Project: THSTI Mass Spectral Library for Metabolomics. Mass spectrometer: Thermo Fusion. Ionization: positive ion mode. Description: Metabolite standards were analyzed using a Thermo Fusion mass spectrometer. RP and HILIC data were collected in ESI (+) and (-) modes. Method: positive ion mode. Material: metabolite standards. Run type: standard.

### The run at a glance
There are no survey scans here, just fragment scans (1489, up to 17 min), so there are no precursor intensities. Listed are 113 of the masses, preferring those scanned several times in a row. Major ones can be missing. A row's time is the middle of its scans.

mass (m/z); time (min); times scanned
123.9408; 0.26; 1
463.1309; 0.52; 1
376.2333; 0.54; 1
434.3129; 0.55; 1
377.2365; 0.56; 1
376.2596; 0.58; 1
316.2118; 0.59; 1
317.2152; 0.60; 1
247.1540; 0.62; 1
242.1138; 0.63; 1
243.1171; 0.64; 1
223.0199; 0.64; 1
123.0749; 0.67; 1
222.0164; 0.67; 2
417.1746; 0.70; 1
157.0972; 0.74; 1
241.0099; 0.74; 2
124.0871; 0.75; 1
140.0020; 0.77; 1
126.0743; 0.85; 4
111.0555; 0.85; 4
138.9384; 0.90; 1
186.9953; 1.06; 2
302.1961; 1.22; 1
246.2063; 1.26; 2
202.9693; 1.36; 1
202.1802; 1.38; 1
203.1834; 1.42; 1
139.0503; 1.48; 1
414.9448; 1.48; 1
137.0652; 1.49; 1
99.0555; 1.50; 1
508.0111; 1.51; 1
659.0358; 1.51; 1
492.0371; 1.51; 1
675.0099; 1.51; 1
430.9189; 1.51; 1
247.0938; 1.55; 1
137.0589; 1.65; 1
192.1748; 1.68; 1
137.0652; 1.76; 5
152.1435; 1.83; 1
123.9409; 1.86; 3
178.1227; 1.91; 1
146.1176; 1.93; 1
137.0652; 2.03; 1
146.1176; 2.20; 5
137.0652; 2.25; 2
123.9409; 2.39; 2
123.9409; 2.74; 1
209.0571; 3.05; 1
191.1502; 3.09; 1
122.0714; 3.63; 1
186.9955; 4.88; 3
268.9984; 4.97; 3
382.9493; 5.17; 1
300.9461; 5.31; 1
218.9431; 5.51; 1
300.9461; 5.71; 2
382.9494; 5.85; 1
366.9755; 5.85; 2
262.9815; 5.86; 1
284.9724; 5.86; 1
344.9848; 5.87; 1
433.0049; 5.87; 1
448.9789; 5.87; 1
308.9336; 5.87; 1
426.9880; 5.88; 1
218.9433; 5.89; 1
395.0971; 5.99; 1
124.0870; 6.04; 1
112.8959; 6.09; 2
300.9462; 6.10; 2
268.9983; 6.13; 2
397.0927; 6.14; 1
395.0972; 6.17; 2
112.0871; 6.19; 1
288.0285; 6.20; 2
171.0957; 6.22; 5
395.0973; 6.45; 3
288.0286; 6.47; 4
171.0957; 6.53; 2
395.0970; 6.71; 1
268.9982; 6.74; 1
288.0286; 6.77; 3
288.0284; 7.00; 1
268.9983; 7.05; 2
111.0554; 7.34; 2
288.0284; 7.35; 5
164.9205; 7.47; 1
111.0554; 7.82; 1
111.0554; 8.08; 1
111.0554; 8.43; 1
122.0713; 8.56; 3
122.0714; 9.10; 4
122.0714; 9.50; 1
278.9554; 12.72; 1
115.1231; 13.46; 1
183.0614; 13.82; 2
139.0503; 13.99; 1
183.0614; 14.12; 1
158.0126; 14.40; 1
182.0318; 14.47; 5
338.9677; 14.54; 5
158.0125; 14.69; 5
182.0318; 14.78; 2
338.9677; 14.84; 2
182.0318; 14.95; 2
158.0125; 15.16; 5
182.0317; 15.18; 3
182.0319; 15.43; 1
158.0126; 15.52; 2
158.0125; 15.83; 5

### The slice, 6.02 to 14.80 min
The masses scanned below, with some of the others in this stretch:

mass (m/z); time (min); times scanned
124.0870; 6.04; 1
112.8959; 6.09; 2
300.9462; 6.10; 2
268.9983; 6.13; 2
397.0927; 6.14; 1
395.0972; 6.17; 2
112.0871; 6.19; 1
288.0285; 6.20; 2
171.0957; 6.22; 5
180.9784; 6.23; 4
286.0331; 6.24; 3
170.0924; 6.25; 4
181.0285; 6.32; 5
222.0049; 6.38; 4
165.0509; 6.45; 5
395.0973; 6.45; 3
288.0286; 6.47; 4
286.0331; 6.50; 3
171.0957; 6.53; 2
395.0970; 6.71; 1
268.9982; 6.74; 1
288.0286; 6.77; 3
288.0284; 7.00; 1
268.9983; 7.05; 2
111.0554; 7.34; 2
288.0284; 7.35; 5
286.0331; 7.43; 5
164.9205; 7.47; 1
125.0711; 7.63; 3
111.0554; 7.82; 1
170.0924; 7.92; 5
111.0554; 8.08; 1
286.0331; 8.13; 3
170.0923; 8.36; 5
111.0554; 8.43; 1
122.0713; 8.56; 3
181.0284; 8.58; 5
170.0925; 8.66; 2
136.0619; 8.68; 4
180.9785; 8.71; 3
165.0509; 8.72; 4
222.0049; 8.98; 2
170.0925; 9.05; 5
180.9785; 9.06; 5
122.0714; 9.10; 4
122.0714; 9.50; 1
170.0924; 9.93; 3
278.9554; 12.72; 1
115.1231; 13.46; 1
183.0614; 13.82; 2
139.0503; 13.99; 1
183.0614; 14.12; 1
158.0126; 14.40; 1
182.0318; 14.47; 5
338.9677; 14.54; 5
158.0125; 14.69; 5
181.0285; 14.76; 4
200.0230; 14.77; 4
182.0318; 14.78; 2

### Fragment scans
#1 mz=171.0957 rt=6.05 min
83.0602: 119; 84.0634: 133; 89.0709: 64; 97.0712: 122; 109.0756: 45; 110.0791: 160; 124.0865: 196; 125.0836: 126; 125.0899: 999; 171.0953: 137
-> Composition C7H12N3O2+; not identified further. What was isolated is the M+1 isotope of that ion.

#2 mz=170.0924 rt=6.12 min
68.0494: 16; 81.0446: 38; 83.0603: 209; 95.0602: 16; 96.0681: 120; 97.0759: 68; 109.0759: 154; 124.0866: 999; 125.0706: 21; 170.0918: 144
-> Likely 1-Methyl-L-histidine, Cn1cnc(CC(N)C(=O)O)c1 (C7H11N3O2, [M+H]+).
Possible structures for C7H11N3O2 [M+H]+ (probability): 1-Methyl-L-histidine, Cn1cnc(CC(N)C(=O)O)c1 (0.88); other (0.12)
Fragment ions: 83.0603 = C4H7N2+ (C3H5NO2 lost); 97.0759 = C5H9N2+ (C2H3NO2 lost); 109.0759 = C6H9N2+ (CH3NO2 lost); 124.0866 = C6H10N3+ (CH2O2 lost); 170.0918 = precursor

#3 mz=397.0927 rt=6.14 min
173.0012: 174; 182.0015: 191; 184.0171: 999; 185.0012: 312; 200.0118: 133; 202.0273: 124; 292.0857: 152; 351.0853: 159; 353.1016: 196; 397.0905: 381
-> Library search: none. No formula scored well. Losses from the precursor: CO2 to 353.1016, CH2O2 to 351.0853.

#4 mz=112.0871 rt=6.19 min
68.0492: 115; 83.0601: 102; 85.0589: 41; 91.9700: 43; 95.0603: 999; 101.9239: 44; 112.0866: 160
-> [M+H]+ of C5H9N3: Histamine, NCCc1c[nH]cn1, or an isomer much like it.
Possible structures for C5H9N3 [M+H]+ (probability): Histamine, NCCc1c[nH]cn1 (0.48); other (0.52)
Fragment ions: 68.0492 = C4H6N+ (CH4N2 lost); 83.0601 = C4H7N2+ (CH3N lost); 95.0603 = C5H7N2+ (NH3 lost); 112.0866 = precursor

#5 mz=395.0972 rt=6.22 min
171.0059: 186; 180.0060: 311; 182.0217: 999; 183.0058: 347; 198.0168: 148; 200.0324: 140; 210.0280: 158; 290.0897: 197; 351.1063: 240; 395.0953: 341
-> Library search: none. No formula scored well. Losses from the precursor: CO2 to 351.1063.

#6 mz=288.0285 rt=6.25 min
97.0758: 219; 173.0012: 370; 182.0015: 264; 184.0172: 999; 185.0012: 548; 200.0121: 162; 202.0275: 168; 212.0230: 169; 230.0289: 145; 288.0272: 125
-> Probably not a sample metabolite as such: iron adduct ion, FeC10H16O6+.

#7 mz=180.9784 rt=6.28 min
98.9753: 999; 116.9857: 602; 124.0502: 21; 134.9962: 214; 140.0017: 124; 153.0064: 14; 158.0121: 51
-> Reads as inorganic or metal-containing ion.

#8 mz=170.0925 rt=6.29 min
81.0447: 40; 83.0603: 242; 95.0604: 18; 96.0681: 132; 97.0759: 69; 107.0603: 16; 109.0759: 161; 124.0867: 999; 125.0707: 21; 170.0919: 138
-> Likely 1-Methyl-L-histidine, Cn1cnc(CC(N)C(=O)O)c1 (C7H11N3O2, [M+H]+). Class: Carboxylic acids and derivatives.
Possible structures for C7H11N3O2 [M+H]+ (probability): 1-Methyl-L-histidine, Cn1cnc(CC(N)C(=O)O)c1 (0.88); other (0.12)
Fragment ions: 81.0447 = C4H5N2+ (C3H7NO2 lost); 83.0603 = C4H7N2+ (C3H5NO2 lost); 97.0759 = C5H9N2+ (C2H3NO2 lost); 109.0759 = C6H9N2+ (CH3NO2 lost); 124.0867 = C6H10N3+ (CH2O2 lost); 170.0919 = precursor

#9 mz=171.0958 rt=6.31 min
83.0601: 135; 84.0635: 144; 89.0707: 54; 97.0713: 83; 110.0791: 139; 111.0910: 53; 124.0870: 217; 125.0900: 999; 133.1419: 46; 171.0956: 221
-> Composition C7H12N3O2+; not identified further. What was isolated is the M+1 isotope of that ion.

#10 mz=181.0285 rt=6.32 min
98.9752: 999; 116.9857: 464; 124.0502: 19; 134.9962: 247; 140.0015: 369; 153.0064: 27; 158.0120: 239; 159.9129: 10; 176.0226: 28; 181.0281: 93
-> Probably not a sample metabolite as such: calcium adduct ion, CaC6H9N2O2+.

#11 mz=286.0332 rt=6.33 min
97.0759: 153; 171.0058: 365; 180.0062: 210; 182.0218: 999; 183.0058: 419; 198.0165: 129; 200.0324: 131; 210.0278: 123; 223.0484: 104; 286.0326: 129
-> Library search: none. Ranked ion formulas (unconfirmed): C8H17NO4PS2+, score 0.10. Losses from the precursor: C3H2O3 to 200.0324.

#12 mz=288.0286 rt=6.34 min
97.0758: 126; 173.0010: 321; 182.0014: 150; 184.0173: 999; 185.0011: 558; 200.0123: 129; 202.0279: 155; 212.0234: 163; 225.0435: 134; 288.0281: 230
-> Probably not a sample metabolite as such: iron adduct ion, FeC10H16O6+.

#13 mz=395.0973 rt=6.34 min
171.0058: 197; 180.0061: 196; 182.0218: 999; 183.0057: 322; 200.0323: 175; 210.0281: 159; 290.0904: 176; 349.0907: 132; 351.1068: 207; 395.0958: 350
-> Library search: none. No formula scored well. Losses from the precursor: CO2 to 351.1068, CH2O2 to 349.0907.

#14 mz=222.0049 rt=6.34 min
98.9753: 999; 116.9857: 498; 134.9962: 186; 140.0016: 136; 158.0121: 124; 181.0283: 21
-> Probably not a sample metabolite as such: calcium adduct ion, CaC6H9NO4Na+.

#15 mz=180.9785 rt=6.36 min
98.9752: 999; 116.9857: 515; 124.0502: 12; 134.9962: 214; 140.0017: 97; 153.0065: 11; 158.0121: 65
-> Reads as inorganic or metal-containing ion.

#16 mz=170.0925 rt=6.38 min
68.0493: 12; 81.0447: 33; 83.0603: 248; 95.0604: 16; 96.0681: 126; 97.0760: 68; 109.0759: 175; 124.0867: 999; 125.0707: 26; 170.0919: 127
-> Likely 1-Methyl-L-histidine, Cn1cnc(CC(N)C(=O)O)c1 (C7H11N3O2, [M+H]+). Class: Carboxylic acids and derivatives.
Possible structures for C7H11N3O2 [M+H]+ (probability): 1-Methyl-L-histidine, Cn1cnc(CC(N)C(=O)O)c1 (0.88); other (0.12)
Fragment ions: 83.0603 = C4H7N2+ (C3H5NO2 lost); 97.0760 = C5H9N2+ (C2H3NO2 lost); 109.0759 = C6H9N2+ (CH3NO2 lost); 124.0867 = C6H10N3+ (CH2O2 lost); 170.0919 = precursor

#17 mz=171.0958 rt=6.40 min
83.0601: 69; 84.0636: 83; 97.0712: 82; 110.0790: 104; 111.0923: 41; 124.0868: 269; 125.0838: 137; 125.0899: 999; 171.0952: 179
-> Composition C7H12N3O2+; not identified further. What was isolated is the M+1 isotope of that ion.

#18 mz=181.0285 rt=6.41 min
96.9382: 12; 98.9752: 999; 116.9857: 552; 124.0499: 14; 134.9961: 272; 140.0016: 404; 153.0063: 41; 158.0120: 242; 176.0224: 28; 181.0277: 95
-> Probably not a sample metabolite as such: calcium adduct ion, CaC6H9N2O2+.

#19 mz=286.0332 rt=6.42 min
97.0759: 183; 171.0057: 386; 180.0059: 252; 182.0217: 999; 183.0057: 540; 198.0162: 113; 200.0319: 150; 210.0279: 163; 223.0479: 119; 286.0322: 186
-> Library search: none. Ranked ion formulas (unconfirmed): C8H17NO4PS2+, score 0.12. Losses from the precursor: C3H2O3 to 200.0319.

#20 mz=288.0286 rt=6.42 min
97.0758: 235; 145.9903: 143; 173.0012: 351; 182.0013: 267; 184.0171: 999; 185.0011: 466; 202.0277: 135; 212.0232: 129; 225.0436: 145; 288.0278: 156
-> Probably not a sample metabolite as such: iron adduct ion, FeC10H16O6+.

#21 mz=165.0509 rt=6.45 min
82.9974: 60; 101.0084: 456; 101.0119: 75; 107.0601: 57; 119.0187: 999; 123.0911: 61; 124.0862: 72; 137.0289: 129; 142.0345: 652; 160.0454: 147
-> Probably not a sample metabolite as such: magnesium adduct ion, MgC6H9N2O2+.

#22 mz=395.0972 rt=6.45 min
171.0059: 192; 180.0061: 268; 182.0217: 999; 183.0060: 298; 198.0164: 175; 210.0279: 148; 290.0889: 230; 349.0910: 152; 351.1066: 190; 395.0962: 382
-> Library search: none. No formula scored well. Losses from the precursor: CO2 to 351.1066, CH2O2 to 349.0910.

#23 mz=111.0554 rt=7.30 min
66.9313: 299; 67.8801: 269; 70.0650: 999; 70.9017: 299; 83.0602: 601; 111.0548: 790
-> Best ion formula, uncertain: C5H7N2O+.

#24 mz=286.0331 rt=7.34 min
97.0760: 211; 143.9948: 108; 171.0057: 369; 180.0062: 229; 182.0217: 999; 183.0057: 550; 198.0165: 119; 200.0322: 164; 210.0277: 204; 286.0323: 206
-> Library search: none. Ranked ion formulas (unconfirmed): C8H17NO4PS2+, score 0.10. Losses from the precursor: C3H2O3 to 200.0322.

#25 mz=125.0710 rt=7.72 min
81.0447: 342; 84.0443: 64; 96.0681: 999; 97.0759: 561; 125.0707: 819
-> Likely formula C6H8N2O ([M+H]+, ion C6H9N2O+). A better scan would help confirm this.
Possible structures for C6H8N2O [M+H]+ (probability): 2-(3-methylimidazol-4-yl)acetaldehyde, Cn1cncc1CC=O (0.33); Cn1cnc(CC=O)c1 (0.17); 4-methylpyrazine-1-carbaldehyde, CN1C=CN(C=O)C=C1 (0.03); other (0.47)
Fragment ions: 81.0447 = C4H5N2+ (C2H4O lost); 84.0443 = C4H6NO+ (C2H3N lost); 97.0759 = C5H9N2+ (CO lost); 125.0707 = precursor

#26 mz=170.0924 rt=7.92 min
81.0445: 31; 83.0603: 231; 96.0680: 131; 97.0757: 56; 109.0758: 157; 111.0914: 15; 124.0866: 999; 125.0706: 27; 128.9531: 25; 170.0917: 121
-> Likely 1-Methyl-L-histidine, Cn1cnc(CC(N)C(=O)O)c1 (C7H11N3O2, [M+H]+). Class: Carboxylic acids and derivatives.
Possible structures for C7H11N3O2 [M+H]+ (probability): 1-Methyl-L-histidine, Cn1cnc(CC(N)C(=O)O)c1 (0.88); other (0.12)
Fragment ions: 83.0603 = C4H7N2+ (C3H5NO2 lost); 97.0757 = C5H9N2+ (C2H3NO2 lost); 109.0758 = C6H9N2+ (CH3NO2 lost); 124.0866 = C6H10N3+ (CH2O2 lost); 170.0917 = precursor

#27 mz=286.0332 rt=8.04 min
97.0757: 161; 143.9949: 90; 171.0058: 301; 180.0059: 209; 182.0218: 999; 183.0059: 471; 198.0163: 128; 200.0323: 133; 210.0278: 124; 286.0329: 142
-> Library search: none. No formula scored well. Losses from the precursor: C3H2O3 to 200.0323.

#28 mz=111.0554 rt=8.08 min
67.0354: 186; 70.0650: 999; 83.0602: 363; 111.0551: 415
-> Best ion formula, uncertain: C5H7N2O+.

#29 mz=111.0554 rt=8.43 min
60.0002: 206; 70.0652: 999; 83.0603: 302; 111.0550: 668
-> Best ion formula, uncertain: C5H7N2O+.

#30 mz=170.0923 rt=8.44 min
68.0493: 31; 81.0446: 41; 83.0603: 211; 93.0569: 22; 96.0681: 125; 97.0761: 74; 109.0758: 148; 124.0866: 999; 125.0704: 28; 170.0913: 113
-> Putatively 1-Methyl-L-histidine (C7H11N3O2, [M+H]+): Cn1cnc(CC(N)C(=O)O)c1 Alternative with the same formula: alpha-Methylhistidine (CC(N)(Cc1c[nH]cn1)C(=O)O).
Fragment ions: 68.0493 = C4H6N+ (C3H6N2O2 lost); 81.0446 = C4H5N2+ (C3H7NO2 lost); 83.0603 = C4H7N2+ (C3H5NO2 lost); 97.0761 = C5H9N2+ (C2H3NO2 lost); 109.0758 = C6H9N2+ (CH3NO2 lost); 124.0866 = C6H10N3+ (CH2O2 lost); 125.0704 = C6H9N2O+ (CH3NO lost); 170.0913 = precursor

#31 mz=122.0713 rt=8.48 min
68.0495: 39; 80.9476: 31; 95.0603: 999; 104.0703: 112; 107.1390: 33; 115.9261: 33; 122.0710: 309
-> Likely formula C6H7N3 ([M+H]+, ion C6H8N3+).
Possible structures for C6H7N3 [M+H]+ (probability): 2-(1H-imidazol-5-yl)propanenitrile, CC(C#N)c1cnc[nH]1 (0.04); 2-(5-methyl-1H-imidazol-4-yl)acetonitrile, Cc1[nH]cnc1CC#N (0.04); 5-(2-isocyanoethyl)-1H-imidazole, [C-]#[N+]CCc1cnc[nH]1 (0.04); other (0.88)
Fragment ions: 95.0603 = C5H7N2+ (HCN lost); 122.0710 = precursor

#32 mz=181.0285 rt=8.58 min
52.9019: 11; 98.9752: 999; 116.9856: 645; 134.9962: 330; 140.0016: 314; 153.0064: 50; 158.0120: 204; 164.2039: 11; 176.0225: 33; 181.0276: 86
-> Probably not a sample metabolite as such: calcium adduct ion, CaC6H9N2O2+.

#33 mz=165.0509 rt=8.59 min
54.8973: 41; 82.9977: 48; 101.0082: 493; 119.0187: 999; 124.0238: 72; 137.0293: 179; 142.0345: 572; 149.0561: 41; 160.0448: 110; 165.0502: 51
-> Probably not a sample metabolite as such: magnesium adduct ion, MgC6H9N2O2+.

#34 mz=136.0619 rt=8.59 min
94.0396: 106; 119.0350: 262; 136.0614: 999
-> Composition C5H6N5+; not identified further. A better scan would help confirm this.
Fragment ions: 94.0396 = C4H4N3+ (CH2N2 lost); 119.0350 = C5H3N4+ (NH3 lost); 136.0614 = precursor

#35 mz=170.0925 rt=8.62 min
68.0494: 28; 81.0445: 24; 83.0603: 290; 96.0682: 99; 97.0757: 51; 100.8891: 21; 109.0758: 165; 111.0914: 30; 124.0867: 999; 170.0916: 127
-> Likely 1-Methyl-L-histidine, Cn1cnc(CC(N)C(=O)O)c1 (C7H11N3O2, [M+H]+).
Possible structures for C7H11N3O2 [M+H]+ (probability): 1-Methyl-L-histidine, Cn1cnc(CC(N)C(=O)O)c1 (0.88); other (0.12)
Fragment ions: 83.0603 = C4H7N2+ (C3H5NO2 lost); 97.0757 = C5H9N2+ (C2H3NO2 lost); 109.0758 = C6H9N2+ (CH3NO2 lost); 124.0867 = C6H10N3+ (CH2O2 lost); 170.0916 = precursor

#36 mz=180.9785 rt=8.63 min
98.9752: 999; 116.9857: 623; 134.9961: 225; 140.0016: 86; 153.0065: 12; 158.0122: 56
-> Reads as inorganic or metal-containing ion.

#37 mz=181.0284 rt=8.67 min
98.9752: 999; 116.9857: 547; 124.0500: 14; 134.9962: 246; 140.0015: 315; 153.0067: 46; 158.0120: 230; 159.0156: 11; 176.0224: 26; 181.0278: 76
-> Probably not a sample metabolite as such: calcium adduct ion, CaC6H9N2O2+.

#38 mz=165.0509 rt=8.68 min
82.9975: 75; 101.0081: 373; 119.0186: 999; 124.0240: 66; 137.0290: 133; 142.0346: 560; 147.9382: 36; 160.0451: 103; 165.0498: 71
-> Probably not a sample metabolite as such: magnesium adduct ion, MgC6H9N2O2+.

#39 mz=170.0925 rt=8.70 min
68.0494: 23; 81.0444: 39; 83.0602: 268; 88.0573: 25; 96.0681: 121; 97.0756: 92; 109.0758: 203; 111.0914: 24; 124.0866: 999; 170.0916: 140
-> Likely 1-Methyl-L-histidine, Cn1cnc(CC(N)C(=O)O)c1 (C7H11N3O2, [M+H]+). Class: Carboxylic acids and derivatives.
Possible structures for C7H11N3O2 [M+H]+ (probability): 1-Methyl-L-histidine, Cn1cnc(CC(N)C(=O)O)c1 (0.88); other (0.12)
Fragment ions: 83.0602 = C4H7N2+ (C3H5NO2 lost); 97.0756 = C5H9N2+ (C2H3NO2 lost); 109.0758 = C6H9N2+ (CH3NO2 lost); 124.0866 = C6H10N3+ (CH2O2 lost); 170.0916 = precursor

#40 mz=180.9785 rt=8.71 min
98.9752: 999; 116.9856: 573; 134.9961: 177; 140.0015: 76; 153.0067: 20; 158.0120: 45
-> Reads as inorganic or metal-containing ion.

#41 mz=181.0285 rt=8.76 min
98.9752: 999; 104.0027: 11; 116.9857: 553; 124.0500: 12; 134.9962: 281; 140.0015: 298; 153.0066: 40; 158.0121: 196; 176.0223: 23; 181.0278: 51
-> Probably not a sample metabolite as such: calcium adduct ion, CaC6H9N2O2+.

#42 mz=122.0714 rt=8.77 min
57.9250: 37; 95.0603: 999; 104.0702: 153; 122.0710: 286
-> Likely formula C6H7N3 ([M+H]+, ion C6H8N3+).
Possible structures for C6H7N3 [M+H]+ (probability): 2-(1-methylimidazol-2-yl)acetonitrile, Cn1ccnc1CC#N (0.13); other (0.87)
Fragment ions: 95.0603 = C5H7N2+ (HCN lost); 122.0710 = precursor

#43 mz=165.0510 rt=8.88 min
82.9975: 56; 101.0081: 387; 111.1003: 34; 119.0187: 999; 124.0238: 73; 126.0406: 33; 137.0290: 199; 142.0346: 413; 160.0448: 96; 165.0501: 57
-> Probably not a sample metabolite as such: magnesium adduct ion, MgC6H9N2O2+.

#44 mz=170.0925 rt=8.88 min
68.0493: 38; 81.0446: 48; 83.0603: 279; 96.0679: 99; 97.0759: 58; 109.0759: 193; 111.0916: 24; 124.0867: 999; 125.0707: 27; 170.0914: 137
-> Likely 1-Methyl-L-histidine, Cn1cnc(CC(N)C(=O)O)c1 (C7H11N3O2, [M+H]+). Class: Carboxylic acids and derivatives.
Possible structures for C7H11N3O2 [M+H]+ (probability): 1-Methyl-L-histidine, Cn1cnc(CC(N)C(=O)O)c1 (0.88); other (0.12)
Fragment ions: 81.0446 = C4H5N2+ (C3H7NO2 lost); 83.0603 = C4H7N2+ (C3H5NO2 lost); 97.0759 = C5H9N2+ (C2H3NO2 lost); 109.0759 = C6H9N2+ (CH3NO2 lost); 124.0867 = C6H10N3+ (CH2O2 lost); 170.0914 = precursor

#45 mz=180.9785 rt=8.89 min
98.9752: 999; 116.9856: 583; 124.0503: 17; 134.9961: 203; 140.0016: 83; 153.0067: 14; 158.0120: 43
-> Reads as inorganic or metal-containing ion.

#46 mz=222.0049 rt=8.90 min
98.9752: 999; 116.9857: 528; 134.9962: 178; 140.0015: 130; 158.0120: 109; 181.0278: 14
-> Probably not a sample metabolite as such: calcium adduct ion, CaC6H9NO4Na+.

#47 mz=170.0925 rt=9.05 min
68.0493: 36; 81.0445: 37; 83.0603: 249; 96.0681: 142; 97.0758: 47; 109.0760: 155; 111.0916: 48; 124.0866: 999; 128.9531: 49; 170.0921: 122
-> Likely 1-Methyl-L-histidine, Cn1cnc(CC(N)C(=O)O)c1 (C7H11N3O2, [M+H]+).
Possible structures for C7H11N3O2 [M+H]+ (probability): 1-Methyl-L-histidine, Cn1cnc(CC(N)C(=O)O)c1 (0.87); other (0.13)
Fragment ions: 83.0603 = C4H7N2+ (C3H5NO2 lost); 97.0758 = C5H9N2+ (C2H3NO2 lost); 109.0760 = C6H9N2+ (CH3NO2 lost); 111.0916 = C6H11N2+ (CHNO2 lost); 124.0866 = C6H10N3+ (CH2O2 lost); 170.0921 = precursor

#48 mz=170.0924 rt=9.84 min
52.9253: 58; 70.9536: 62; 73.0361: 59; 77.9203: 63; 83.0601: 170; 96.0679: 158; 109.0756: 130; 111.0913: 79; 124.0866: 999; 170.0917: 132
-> Likely 1-Methyl-L-histidine, Cn1cnc(CC(N)C(=O)O)c1 (C7H11N3O2, [M+H]+).
Possible structures for C7H11N3O2 [M+H]+ (probability): 1-Methyl-L-histidine, Cn1cnc(CC(N)C(=O)O)c1 (0.84); other (0.16)
Fragment ions: 83.0601 = C4H7N2+ (C3H5NO2 lost); 109.0756 = C6H9N2+ (CH3NO2 lost); 111.0913 = C6H11N2+ (CHNO2 lost); 124.0866 = C6H10N3+ (CH2O2 lost); 170.0917 = precursor

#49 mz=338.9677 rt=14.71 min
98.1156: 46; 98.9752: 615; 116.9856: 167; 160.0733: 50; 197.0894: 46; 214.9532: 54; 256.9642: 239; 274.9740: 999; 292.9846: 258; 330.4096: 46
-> Reads as inorganic or metal-containing ion.

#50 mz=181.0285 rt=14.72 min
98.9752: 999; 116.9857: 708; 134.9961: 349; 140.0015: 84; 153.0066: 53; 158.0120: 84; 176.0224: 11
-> Probably not a sample metabolite as such: calcium adduct ion, CaC6H9N2O2+.

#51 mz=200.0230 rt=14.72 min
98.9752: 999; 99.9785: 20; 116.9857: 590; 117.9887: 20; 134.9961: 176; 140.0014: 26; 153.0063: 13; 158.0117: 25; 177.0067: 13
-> Reads as inorganic or metal-containing ion.

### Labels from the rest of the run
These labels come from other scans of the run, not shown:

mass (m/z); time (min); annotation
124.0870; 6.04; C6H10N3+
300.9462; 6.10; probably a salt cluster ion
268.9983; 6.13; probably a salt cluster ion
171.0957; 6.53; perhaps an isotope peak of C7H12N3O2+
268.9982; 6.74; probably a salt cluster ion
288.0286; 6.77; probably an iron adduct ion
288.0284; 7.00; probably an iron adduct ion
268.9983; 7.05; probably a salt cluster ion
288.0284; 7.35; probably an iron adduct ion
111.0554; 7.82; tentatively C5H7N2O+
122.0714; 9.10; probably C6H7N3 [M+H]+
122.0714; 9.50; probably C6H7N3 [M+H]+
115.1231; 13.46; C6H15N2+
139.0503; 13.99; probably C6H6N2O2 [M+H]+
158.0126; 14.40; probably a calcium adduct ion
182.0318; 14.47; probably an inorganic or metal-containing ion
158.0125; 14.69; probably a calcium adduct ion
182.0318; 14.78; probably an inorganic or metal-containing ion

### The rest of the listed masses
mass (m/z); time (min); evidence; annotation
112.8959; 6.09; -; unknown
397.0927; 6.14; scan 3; unknown
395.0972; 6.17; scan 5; unknown
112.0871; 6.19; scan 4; Histamine or an isomer, C5H9N3 [M+H]+
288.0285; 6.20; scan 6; probably an iron adduct ion
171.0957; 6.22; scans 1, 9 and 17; perhaps an isotope peak of C7H12N3O2+
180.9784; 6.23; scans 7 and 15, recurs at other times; probably an inorganic or metal-containing ion (perhaps background, or a peak's tail)
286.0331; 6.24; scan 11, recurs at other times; unknown (perhaps background, or a peak's tail)
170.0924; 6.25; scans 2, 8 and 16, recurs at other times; likely 1-Methyl-L-histidine, C7H11N3O2 [M+H]+ (perhaps background, or a peak's tail)
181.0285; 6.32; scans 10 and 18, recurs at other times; probably a calcium adduct ion (perhaps background, or a peak's tail)
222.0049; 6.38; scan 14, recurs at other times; probably a calcium adduct ion (perhaps background, or a peak's tail)
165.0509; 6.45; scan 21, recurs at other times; probably a magnesium adduct ion (perhaps background, or a peak's tail)
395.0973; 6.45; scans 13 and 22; unknown
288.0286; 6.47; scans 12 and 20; probably an iron adduct ion
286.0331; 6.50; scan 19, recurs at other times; unknown (perhaps background, or a peak's tail)
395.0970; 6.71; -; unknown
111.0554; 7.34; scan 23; tentatively C5H7N2O+
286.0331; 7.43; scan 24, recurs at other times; unknown (perhaps background, or a peak's tail)
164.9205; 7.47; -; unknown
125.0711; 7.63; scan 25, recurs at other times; probably C6H8N2O [M+H]+ (perhaps background, or a peak's tail)
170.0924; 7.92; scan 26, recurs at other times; likely 1-Methyl-L-histidine, C7H11N3O2 [M+H]+ (perhaps background, or a peak's tail)
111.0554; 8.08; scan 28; tentatively C5H7N2O+
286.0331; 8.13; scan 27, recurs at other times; unknown (perhaps background, or a peak's tail)
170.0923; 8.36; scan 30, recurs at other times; putatively 1-Methyl-L-histidine or an isomer, C7H11N3O2 [M+H]+ (perhaps background, or a peak's tail)
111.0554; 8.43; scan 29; tentatively C5H7N2O+
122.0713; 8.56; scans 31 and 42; probably C6H7N3 [M+H]+
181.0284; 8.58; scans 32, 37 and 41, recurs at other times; probably a calcium adduct ion (perhaps background, or a peak's tail)
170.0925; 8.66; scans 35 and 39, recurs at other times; likely 1-Methyl-L-histidine, C7H11N3O2 [M+H]+ (perhaps background, or a peak's tail)
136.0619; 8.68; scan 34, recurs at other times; probably C5H6N5+ (perhaps background, or a peak's tail)
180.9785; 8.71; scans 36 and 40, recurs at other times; probably an inorganic or metal-containing ion (perhaps background, or a peak's tail)
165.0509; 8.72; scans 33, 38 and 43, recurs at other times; probably a magnesium adduct ion (perhaps background, or a peak's tail)
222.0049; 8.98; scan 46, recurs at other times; probably a calcium adduct ion (perhaps background, or a peak's tail)
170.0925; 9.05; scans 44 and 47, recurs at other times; likely 1-Methyl-L-histidine, C7H11N3O2 [M+H]+ (perhaps background, or a peak's tail)
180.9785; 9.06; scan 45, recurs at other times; probably an inorganic or metal-containing ion (perhaps background, or a peak's tail)
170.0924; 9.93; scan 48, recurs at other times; likely 1-Methyl-L-histidine, C7H11N3O2 [M+H]+ (perhaps background, or a peak's tail)
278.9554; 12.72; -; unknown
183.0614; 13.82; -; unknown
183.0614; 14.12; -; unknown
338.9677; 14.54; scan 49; probably an inorganic or metal-containing ion
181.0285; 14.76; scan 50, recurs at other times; probably a calcium adduct ion (perhaps background, or a peak's tail)
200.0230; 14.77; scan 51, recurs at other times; probably an inorganic or metal-containing ion (perhaps background, or a peak's tail)